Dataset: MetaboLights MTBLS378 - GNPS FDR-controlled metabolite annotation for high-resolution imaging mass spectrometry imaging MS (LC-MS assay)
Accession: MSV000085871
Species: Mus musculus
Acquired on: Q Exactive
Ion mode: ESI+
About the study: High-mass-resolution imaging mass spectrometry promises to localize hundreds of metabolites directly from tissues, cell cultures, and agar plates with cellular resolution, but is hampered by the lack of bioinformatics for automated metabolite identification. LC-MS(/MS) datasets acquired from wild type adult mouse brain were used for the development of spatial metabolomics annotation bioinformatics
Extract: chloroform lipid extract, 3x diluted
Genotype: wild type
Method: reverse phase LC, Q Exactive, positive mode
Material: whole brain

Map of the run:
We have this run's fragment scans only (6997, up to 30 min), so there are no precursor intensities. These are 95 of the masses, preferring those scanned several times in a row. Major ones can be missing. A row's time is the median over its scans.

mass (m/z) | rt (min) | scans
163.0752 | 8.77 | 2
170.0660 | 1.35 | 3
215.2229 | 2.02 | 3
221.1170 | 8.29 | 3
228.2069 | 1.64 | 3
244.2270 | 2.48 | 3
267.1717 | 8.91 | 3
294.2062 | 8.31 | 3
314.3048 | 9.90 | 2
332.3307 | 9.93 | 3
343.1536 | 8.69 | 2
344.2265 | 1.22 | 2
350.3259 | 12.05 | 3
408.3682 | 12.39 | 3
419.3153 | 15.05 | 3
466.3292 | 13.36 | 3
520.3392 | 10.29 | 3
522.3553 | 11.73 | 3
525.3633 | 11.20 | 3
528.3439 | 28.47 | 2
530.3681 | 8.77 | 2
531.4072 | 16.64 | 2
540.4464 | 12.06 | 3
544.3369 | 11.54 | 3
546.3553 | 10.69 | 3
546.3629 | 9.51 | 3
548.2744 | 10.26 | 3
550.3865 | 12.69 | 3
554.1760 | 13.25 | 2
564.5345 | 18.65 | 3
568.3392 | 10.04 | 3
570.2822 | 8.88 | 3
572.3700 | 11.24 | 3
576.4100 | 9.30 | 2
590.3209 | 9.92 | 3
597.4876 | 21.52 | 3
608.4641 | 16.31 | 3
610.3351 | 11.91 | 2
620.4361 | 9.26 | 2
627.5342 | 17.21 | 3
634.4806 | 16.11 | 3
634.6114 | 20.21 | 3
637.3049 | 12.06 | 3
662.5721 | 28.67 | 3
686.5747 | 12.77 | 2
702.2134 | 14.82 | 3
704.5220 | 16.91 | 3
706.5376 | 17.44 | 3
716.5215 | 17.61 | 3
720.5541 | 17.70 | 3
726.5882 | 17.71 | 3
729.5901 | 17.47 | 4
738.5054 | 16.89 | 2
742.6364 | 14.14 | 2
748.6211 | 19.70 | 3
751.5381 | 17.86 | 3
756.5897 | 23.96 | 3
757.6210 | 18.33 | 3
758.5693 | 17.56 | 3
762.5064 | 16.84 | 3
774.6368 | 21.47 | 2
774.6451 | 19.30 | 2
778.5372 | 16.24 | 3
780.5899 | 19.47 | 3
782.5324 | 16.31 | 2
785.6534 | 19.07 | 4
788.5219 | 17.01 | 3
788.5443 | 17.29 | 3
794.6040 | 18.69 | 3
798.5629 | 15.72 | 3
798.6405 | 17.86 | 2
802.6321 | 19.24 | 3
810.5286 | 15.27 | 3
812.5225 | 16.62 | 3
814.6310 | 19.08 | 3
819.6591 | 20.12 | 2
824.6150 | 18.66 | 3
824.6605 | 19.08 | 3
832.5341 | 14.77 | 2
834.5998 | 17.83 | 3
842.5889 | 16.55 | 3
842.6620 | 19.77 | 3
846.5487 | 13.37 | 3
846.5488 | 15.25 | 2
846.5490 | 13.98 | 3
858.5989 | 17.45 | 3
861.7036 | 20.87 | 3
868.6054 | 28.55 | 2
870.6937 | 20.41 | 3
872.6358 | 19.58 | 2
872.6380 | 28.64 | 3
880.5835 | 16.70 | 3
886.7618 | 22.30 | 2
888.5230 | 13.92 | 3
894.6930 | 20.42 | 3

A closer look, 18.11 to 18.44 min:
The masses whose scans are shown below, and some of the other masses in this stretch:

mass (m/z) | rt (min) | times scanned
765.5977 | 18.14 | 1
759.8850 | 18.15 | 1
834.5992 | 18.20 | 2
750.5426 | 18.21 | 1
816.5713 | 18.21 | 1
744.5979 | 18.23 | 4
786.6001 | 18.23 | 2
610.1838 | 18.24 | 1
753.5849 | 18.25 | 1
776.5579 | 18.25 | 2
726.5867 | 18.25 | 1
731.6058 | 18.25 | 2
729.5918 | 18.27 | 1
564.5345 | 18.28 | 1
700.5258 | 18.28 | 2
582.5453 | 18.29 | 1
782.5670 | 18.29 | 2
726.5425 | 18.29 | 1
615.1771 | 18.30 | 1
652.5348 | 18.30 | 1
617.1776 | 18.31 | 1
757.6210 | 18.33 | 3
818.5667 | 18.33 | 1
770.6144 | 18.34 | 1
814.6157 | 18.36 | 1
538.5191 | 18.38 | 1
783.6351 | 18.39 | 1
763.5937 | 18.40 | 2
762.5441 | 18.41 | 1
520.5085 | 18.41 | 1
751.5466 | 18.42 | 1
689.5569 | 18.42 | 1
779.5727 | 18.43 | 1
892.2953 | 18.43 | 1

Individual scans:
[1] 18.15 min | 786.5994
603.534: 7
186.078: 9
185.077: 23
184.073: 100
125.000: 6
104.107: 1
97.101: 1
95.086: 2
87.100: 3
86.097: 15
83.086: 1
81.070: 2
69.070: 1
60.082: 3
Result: [M+H]+ of PC 36:2, C44H84NO8P (rule-based lipid annotation). Sum composition; the individual chains are not resolved.
Fragment ions:
- 86.097 C5H12N+
- 125.000 C2H6O4P+

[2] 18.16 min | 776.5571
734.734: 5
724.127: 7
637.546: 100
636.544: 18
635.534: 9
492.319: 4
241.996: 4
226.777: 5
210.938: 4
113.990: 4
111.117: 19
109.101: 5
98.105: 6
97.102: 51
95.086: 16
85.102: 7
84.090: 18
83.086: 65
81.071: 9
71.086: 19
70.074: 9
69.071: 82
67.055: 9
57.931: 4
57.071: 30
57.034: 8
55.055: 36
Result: Likely formula C45H78NO7P ([M+H]+, ion C45H79NO7P+). Likely class: Glycerophospholipids. A better scan would help confirm this.
Fragment ions:
- 55.055 C4H7+
- 57.034 C3H5O+
- 57.071 C4H9+
- 67.055 C5H7+
- 69.071 C5H9+
- 71.086 C5H11+
- 81.071 C6H9+
- 83.086 C6H11+
- 85.102 C6H13+
- 95.086 C7H11+
- 97.102 C7H13+
- 109.101 C8H13+
- 111.117 C8H15+
- 637.546 C42H71NO3+•

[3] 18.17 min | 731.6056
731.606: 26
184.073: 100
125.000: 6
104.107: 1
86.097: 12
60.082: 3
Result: Fragments are those of a sphingomyelin. Mass fits SM 36:1;O2, C41H83N2O6P, as [M+H]+.
Fragment ions:
- 86.097 C5H12N+
- 125.000 C2H6O4P+
- 731.606 C41H84N2O6P+ precursor

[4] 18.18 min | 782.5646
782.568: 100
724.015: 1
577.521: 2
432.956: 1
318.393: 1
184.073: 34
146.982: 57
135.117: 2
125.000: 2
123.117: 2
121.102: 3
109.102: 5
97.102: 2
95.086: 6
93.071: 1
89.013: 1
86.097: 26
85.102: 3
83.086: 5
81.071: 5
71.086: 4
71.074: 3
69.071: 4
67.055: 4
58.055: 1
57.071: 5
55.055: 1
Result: Likely formula C42H82NO8P ([M+Na]+, ion C42H82NNaO8P+). Likely class: Glycerophospholipids.
Fragment ions:
- 57.071 C4H9+
- 67.055 C5H7+
- 69.071 C5H9+
- 71.086 C5H11+
- 81.071 C6H9+
- 83.086 C6H11+
- 85.102 C6H13+
- 86.097 C5H12N+
- 95.086 C7H11+
- 109.102 C8H13+
- 121.102 C9H13+
- 146.982 C2H5NaO4P+
- 782.568 C42H82NNaO8P+ precursor

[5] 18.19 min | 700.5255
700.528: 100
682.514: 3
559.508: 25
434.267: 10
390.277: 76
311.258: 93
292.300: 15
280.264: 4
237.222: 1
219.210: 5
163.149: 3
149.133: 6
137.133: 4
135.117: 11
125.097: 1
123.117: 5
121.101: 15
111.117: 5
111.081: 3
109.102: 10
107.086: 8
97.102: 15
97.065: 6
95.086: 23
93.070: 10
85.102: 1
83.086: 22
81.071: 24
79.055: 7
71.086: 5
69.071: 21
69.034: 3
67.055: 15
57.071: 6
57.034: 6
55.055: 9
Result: [M+H]+ of PE O-34:3, C39H74NO7P.
Fragment ions:
- 55.055 C4H7+
- 57.034 C3H5O+
- 57.071 C4H9+
- 67.055 C5H7+
- 69.071 C5H9+
- 71.086 C5H11+
- 79.055 C6H7+
- 81.071 C6H9+
- 83.086 C6H11+
- 93.070 C7H9+
- 95.086 C7H11+
- 97.065 C6H9O+
- 97.102 C7H13+
- 107.086 C8H11+
- 109.102 C8H13+
- 111.117 C8H15+
- 121.101 C9H13+
- 123.117 C9H15+
- 135.117 C10H15+
- 137.133 C10H17+
- 149.133 C11H17+
- 280.264 C18H34NO+
- 292.300 C20H38N+
- 311.258 C19H35O3+
- 390.277 C20H41NO4P+
- 434.267 C21H41NO6P+
- 700.528 C39H75NO7P+ precursor

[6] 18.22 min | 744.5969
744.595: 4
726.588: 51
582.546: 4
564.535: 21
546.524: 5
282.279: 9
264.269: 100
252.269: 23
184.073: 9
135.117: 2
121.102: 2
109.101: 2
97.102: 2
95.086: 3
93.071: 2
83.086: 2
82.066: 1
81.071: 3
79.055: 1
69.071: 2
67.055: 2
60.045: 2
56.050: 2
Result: Tentatively the lipid HexCer 36:1;O3 (C42H81NO9, [M+H]+).
Fragment ions:
- 252.269 C17H34N+
- 264.269 C18H34N+
- 282.279 C18H36NO+
- 546.524 C36H68NO2+
- 564.535 C36H70NO3+
- 726.588 C42H80NO8+
- 744.595 C42H82NO9+ precursor

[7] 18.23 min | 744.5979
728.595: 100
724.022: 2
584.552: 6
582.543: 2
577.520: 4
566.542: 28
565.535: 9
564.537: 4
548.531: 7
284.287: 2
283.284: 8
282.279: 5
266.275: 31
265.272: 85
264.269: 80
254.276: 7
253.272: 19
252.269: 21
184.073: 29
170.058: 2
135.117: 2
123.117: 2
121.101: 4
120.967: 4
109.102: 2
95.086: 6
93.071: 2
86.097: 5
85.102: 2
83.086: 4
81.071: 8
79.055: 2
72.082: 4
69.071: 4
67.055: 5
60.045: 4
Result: Ion formula C42H82NO9+; adduct and structure open. Some main peaks are unassigned, so the spectrum may be mixed.

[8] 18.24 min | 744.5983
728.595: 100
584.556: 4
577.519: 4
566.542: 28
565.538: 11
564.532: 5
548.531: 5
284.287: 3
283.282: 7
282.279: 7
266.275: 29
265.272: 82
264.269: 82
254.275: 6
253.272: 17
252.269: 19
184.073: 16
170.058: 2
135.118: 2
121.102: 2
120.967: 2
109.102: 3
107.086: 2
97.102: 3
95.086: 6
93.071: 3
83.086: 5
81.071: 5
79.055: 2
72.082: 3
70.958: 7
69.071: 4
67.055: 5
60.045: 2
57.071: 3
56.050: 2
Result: Ion formula C42H82NO9+; adduct and structure open. Some main peaks are unassigned, so the spectrum may be mixed.

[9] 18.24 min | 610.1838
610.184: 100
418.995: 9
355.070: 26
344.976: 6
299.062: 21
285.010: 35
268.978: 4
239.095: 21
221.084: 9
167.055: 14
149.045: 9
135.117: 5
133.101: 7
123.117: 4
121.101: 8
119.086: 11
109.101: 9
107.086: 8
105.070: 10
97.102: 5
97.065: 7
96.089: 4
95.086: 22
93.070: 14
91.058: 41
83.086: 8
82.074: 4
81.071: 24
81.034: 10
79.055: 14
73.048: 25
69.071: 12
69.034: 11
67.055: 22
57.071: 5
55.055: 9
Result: Likely siloxane background ion. A better scan would help confirm this.

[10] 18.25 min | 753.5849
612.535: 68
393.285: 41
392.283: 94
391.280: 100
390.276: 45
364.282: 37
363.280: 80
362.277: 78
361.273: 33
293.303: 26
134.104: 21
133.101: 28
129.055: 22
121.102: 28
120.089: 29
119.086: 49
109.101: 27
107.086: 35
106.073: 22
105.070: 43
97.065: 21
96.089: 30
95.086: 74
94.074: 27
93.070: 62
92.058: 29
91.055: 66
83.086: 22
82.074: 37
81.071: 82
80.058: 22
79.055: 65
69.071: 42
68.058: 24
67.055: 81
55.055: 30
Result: Ion formula probably C41H83N2NaO6P+. A better scan would help confirm this.
Fragment ions:
- 55.055 C4H7+
- 67.055 C5H7+
- 69.071 C5H9+
- 79.055 C6H7+
- 81.071 C6H9+
- 83.086 C6H11+
- 91.055 C7H7+
- 93.070 C7H9+
- 95.086 C7H11+
- 97.065 C6H9O+
- 105.070 C8H9+
- 107.086 C8H11+
- 109.101 C8H13+
- 119.086 C9H11+
- 121.102 C9H13+
- 133.101 C10H13+
- 361.273 C21H38NaO3+
- 390.276 C18H42NNaO4P+

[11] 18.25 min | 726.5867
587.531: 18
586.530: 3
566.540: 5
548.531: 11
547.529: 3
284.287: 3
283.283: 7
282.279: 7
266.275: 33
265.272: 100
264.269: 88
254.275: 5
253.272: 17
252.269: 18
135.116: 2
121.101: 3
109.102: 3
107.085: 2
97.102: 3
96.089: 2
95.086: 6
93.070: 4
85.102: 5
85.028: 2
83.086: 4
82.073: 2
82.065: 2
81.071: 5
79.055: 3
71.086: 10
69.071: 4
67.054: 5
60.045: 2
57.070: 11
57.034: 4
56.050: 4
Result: Level 3: HexCer 18:1;O2/18:1 | C42H79NO8 | [M+H]+.
Fragment ions:
- 56.050 C3H6N+
- 57.070 C4H9+
- 67.054 C5H7+
- 69.071 C5H9+
- 71.086 C5H11+
- 81.071 C6H9+
- 85.102 C6H13+
- 95.086 C7H11+
- 252.269 C17H34N+
- 264.269 C18H34N+
- 282.279 C18H36NO+
- 587.531 C38H69NO3+•

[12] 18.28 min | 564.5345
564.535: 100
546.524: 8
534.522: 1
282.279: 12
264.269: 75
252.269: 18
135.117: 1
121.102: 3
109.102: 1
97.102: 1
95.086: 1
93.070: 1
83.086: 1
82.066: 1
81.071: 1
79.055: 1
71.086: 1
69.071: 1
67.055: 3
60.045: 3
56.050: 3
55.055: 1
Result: Cer 18:1;O2/18:1, C36H69NO3, [M+H]+; ceramide by its class-specific fragments. Double-bond positions are not determined.
Fragment ions:
- 67.055 C5H7+
- 252.269 C17H34N+
- 264.269 C18H34N+
- 546.524 C36H68NO2+
- 564.535 C36H70NO3+ precursor

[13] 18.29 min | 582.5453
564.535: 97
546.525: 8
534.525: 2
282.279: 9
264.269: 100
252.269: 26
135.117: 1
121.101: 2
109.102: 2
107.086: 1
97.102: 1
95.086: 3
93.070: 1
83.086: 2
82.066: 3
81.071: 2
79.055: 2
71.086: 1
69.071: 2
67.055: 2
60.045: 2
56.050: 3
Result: [M+H]+ of Cer 36:1;O3, C36H71NO4.
Fragment ions:
- 252.269 C17H34N+
- 264.269 C18H34N+
- 282.279 C18H36NO+
- 546.525 C36H68NO2+
- 564.535 C36H70NO3+

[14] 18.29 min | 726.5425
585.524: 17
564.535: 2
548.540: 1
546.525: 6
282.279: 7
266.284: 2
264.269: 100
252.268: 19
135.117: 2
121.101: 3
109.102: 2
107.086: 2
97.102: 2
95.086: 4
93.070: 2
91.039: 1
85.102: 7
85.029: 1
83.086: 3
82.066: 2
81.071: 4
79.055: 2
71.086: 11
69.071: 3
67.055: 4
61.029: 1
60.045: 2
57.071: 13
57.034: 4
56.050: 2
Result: Probably PE O-36:4, C41H76NO7P, as [M+H]+.
Fragment ions:
- 57.034 C3H5O+
- 57.071 C4H9+
- 71.086 C5H11+
- 81.071 C6H9+
- 85.102 C6H13+
- 95.086 C7H11+
- 264.269 C18H34N+
- 546.525 C36H68NO2+

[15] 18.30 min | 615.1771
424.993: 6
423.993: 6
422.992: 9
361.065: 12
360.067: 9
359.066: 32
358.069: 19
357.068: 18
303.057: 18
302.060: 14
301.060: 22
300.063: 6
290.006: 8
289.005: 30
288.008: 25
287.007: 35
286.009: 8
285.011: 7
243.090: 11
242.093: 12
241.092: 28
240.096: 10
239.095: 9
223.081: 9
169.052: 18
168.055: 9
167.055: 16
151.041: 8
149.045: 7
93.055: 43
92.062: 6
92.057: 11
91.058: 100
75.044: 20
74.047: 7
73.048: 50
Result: Fragments with one fitting formula: 93.055 C3H9O3+, 75.044 C3H7O2+.

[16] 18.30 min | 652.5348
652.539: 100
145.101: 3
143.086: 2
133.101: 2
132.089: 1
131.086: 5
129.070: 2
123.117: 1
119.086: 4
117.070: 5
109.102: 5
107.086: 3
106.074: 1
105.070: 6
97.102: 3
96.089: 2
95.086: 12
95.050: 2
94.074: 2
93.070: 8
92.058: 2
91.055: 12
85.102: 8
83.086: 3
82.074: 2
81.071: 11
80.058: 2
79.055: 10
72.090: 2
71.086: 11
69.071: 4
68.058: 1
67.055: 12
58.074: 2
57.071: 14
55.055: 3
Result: Formula candidates: C35H74NO9+, score 0.36. Fragments with one fitting formula: 145.101 C11H13+, 143.086 C11H11+, 133.101 C10H13+, 131.086 C10H11+, 129.070 C10H9+, 123.117 C9H15+, 119.086 C9H11+, 117.070 C9H9+, 109.102 C8H13+, 107.086 C8H11+, 105.070 C8H9+, 97.102 C7H13+, 95.086 C7H11+, 95.050 C6H7O+, 93.070 C7H9+, 91.055 C7H7+, 85.102 C6H13+, 83.086 C6H11+, 81.071 C6H9+, 79.055 C6H7+, 71.086 C5H11+, 69.071 C5H9+, 67.055 C5H7+, 57.071 C4H9+, 55.055 C4H7+. Possible markers: 91.055 (benzyl or tropylium).

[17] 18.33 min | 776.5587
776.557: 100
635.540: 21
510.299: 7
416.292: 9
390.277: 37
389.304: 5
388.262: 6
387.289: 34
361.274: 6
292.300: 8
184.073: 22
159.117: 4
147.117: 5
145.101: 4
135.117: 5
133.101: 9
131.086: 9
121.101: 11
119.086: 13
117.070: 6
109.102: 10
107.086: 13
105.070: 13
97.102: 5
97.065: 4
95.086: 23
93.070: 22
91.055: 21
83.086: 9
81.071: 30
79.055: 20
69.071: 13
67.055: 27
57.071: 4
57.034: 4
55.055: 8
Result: Ion formula C45H79NO7P+; adduct and structure open. Likely class: Glycerophospholipids.
Fragment ions:
- 55.055 C4H7+
- 57.034 C3H5O+
- 57.071 C4H9+
- 67.055 C5H7+
- 69.071 C5H9+
- 79.055 C6H7+
- 81.071 C6H9+
- 83.086 C6H11+
- 91.055 C7H7+
- 93.070 C7H9+
- 95.086 C7H11+
- 97.065 C6H9O+
- 97.102 C7H13+
- 105.070 C8H9+
- 107.086 C8H11+
- 109.102 C8H13+
- 117.070 C9H9+
- 119.086 C9H11+
- 121.101 C9H13+
- 131.086 C10H11+
- 133.101 C10H13+
- 135.117 C10H15+
- 145.101 C11H13+
- 147.117 C11H15+
- 159.117 C12H15+
- 292.300 C20H38N+
- 361.274 C23H37O3+
- 387.289 C25H39O3+
- 388.262 C20H39NO4P+
- 390.277 C24H38O4+•
- 416.292 C26H40O4+•
- 510.299 C27H45NO6P+
- 776.557 C45H79NO7P+ precursor

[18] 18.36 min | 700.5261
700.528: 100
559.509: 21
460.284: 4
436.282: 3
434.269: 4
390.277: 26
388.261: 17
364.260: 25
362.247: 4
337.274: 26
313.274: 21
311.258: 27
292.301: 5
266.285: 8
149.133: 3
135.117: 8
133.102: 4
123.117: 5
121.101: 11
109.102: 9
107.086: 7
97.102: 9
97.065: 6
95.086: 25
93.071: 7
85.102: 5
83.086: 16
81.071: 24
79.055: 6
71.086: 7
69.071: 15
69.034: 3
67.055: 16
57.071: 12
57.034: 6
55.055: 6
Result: Ion formula C39H75NO7P+; adduct and structure open. Likely class: Glycerophospholipids.
Fragment ions:
- 55.055 C4H7+
- 57.034 C3H5O+
- 57.071 C4H9+
- 67.055 C5H7+
- 69.034 C4H5O+
- 69.071 C5H9+
- 71.086 C5H11+
- 79.055 C6H7+
- 81.071 C6H9+
- 83.086 C6H11+
- 85.102 C6H13+
- 93.071 C7H9+
- 95.086 C7H11+
- 97.065 C6H9O+
- 97.102 C7H13+
- 107.086 C8H11+
- 109.102 C8H13+
- 121.101 C9H13+
- 123.117 C9H15+
- 133.102 C10H13+
- 135.117 C10H15+
- 149.133 C11H17+
- 266.285 C18H36N+
- 292.301 C20H38N+
- 313.274 C19H37O3+
- 337.274 C21H37O3+
- 362.247 C18H37NO4P+
- 390.277 C20H41NO4P+
- 434.269 C21H41NO6P+
- 460.284 C23H43NO6P+
- 559.509 C37H67O3+
- 700.528 C39H75NO7P+ precursor

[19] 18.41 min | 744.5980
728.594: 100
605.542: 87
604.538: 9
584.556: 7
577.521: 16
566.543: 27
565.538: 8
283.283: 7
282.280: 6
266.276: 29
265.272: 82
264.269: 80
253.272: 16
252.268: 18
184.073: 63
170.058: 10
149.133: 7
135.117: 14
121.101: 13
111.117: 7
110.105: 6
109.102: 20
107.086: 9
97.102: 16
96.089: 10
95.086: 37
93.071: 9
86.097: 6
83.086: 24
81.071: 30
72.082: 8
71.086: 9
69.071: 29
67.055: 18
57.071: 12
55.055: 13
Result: Fragments with one fitting formula: 149.133 C11H17+, 135.117 C10H15+, 121.101 C9H13+, 111.117 C8H15+, 109.102 C8H13+, 107.086 C8H11+, 97.102 C7H13+, 95.086 C7H11+, 93.071 C7H9+, 86.097 C5H12N+, 83.086 C6H11+, 81.071 C6H9+, 72.082 C4H10N+, 71.086 C5H11+, 69.071 C5H9+, 67.055 C5H7+, 57.071 C4H9+.

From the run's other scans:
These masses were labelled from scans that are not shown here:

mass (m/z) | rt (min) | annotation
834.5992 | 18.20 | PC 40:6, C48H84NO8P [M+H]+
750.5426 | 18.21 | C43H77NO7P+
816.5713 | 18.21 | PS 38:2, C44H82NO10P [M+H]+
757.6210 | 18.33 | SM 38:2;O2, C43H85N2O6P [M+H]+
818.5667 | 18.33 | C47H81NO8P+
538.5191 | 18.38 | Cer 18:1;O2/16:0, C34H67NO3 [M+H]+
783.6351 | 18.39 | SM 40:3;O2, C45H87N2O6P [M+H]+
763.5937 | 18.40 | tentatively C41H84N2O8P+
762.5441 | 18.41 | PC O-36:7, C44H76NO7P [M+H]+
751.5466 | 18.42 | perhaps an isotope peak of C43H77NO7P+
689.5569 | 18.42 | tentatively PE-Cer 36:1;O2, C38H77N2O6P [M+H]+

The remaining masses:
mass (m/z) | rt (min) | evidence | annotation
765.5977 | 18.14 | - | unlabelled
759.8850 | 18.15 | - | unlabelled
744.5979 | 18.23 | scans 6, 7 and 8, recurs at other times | tentatively HexCer 36:1;O3, C42H81NO9 [M+H]+ (perhaps background, or a peak's tail)
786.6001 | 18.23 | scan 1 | PC 36:2, C44H84NO8P [M+H]+
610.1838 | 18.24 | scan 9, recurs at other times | probably a siloxane background ion (perhaps background, or a peak's tail)
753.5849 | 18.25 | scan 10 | tentatively C41H83N2NaO6P+
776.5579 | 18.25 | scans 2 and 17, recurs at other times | probably C45H78NO7P [M+H]+ (perhaps background, or a peak's tail)
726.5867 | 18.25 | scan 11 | HexCer 18:1;O2/18:1, C42H79NO8 [M+H]+
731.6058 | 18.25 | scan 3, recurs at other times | SM 36:1;O2, C41H83N2O6P [M+H]+ (perhaps background, or a peak's tail)
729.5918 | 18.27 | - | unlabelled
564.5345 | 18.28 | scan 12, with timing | Cer 18:1;O2/18:1, C36H69NO3 [M+H]+, though it may just be [M+H-H2O]+ of the molecule that gives 582.5453 (Cer 36:1;O3)
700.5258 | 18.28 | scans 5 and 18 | PE O-34:3, C39H74NO7P [M+H]+
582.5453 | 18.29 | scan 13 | Cer 36:1;O3, C36H71NO4 [M+H]+
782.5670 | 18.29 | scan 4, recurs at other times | probably C42H82NO8P [M+Na]+ (perhaps background, or a peak's tail)
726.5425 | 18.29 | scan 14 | likely PE O-36:4, C41H76NO7P [M+H]+
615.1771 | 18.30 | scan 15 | unlabelled
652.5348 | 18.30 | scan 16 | unlabelled
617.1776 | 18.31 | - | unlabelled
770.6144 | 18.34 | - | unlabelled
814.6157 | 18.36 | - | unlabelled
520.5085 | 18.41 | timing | probably [M+H-H2O]+ of the molecule that gives 538.5191 (Cer 18:1;O2/16:0)
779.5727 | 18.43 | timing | probably [M+NH4]+ of the molecule that gives 762.5441 (PC O-36:7)
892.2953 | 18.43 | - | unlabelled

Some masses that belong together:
- At 18.38 min, 2 masses probably come from one molecule, Cer 18:1;O2/16:0 (C34H67NO3): 538.5191 [M+H]+ and 520.5085 [M+H-H2O]+.
- At 18.41 min, 2 masses probably come from one molecule, PC O-36:7 (C44H76NO7P): 762.5441 [M+H]+ and 779.5727 [M+NH4]+.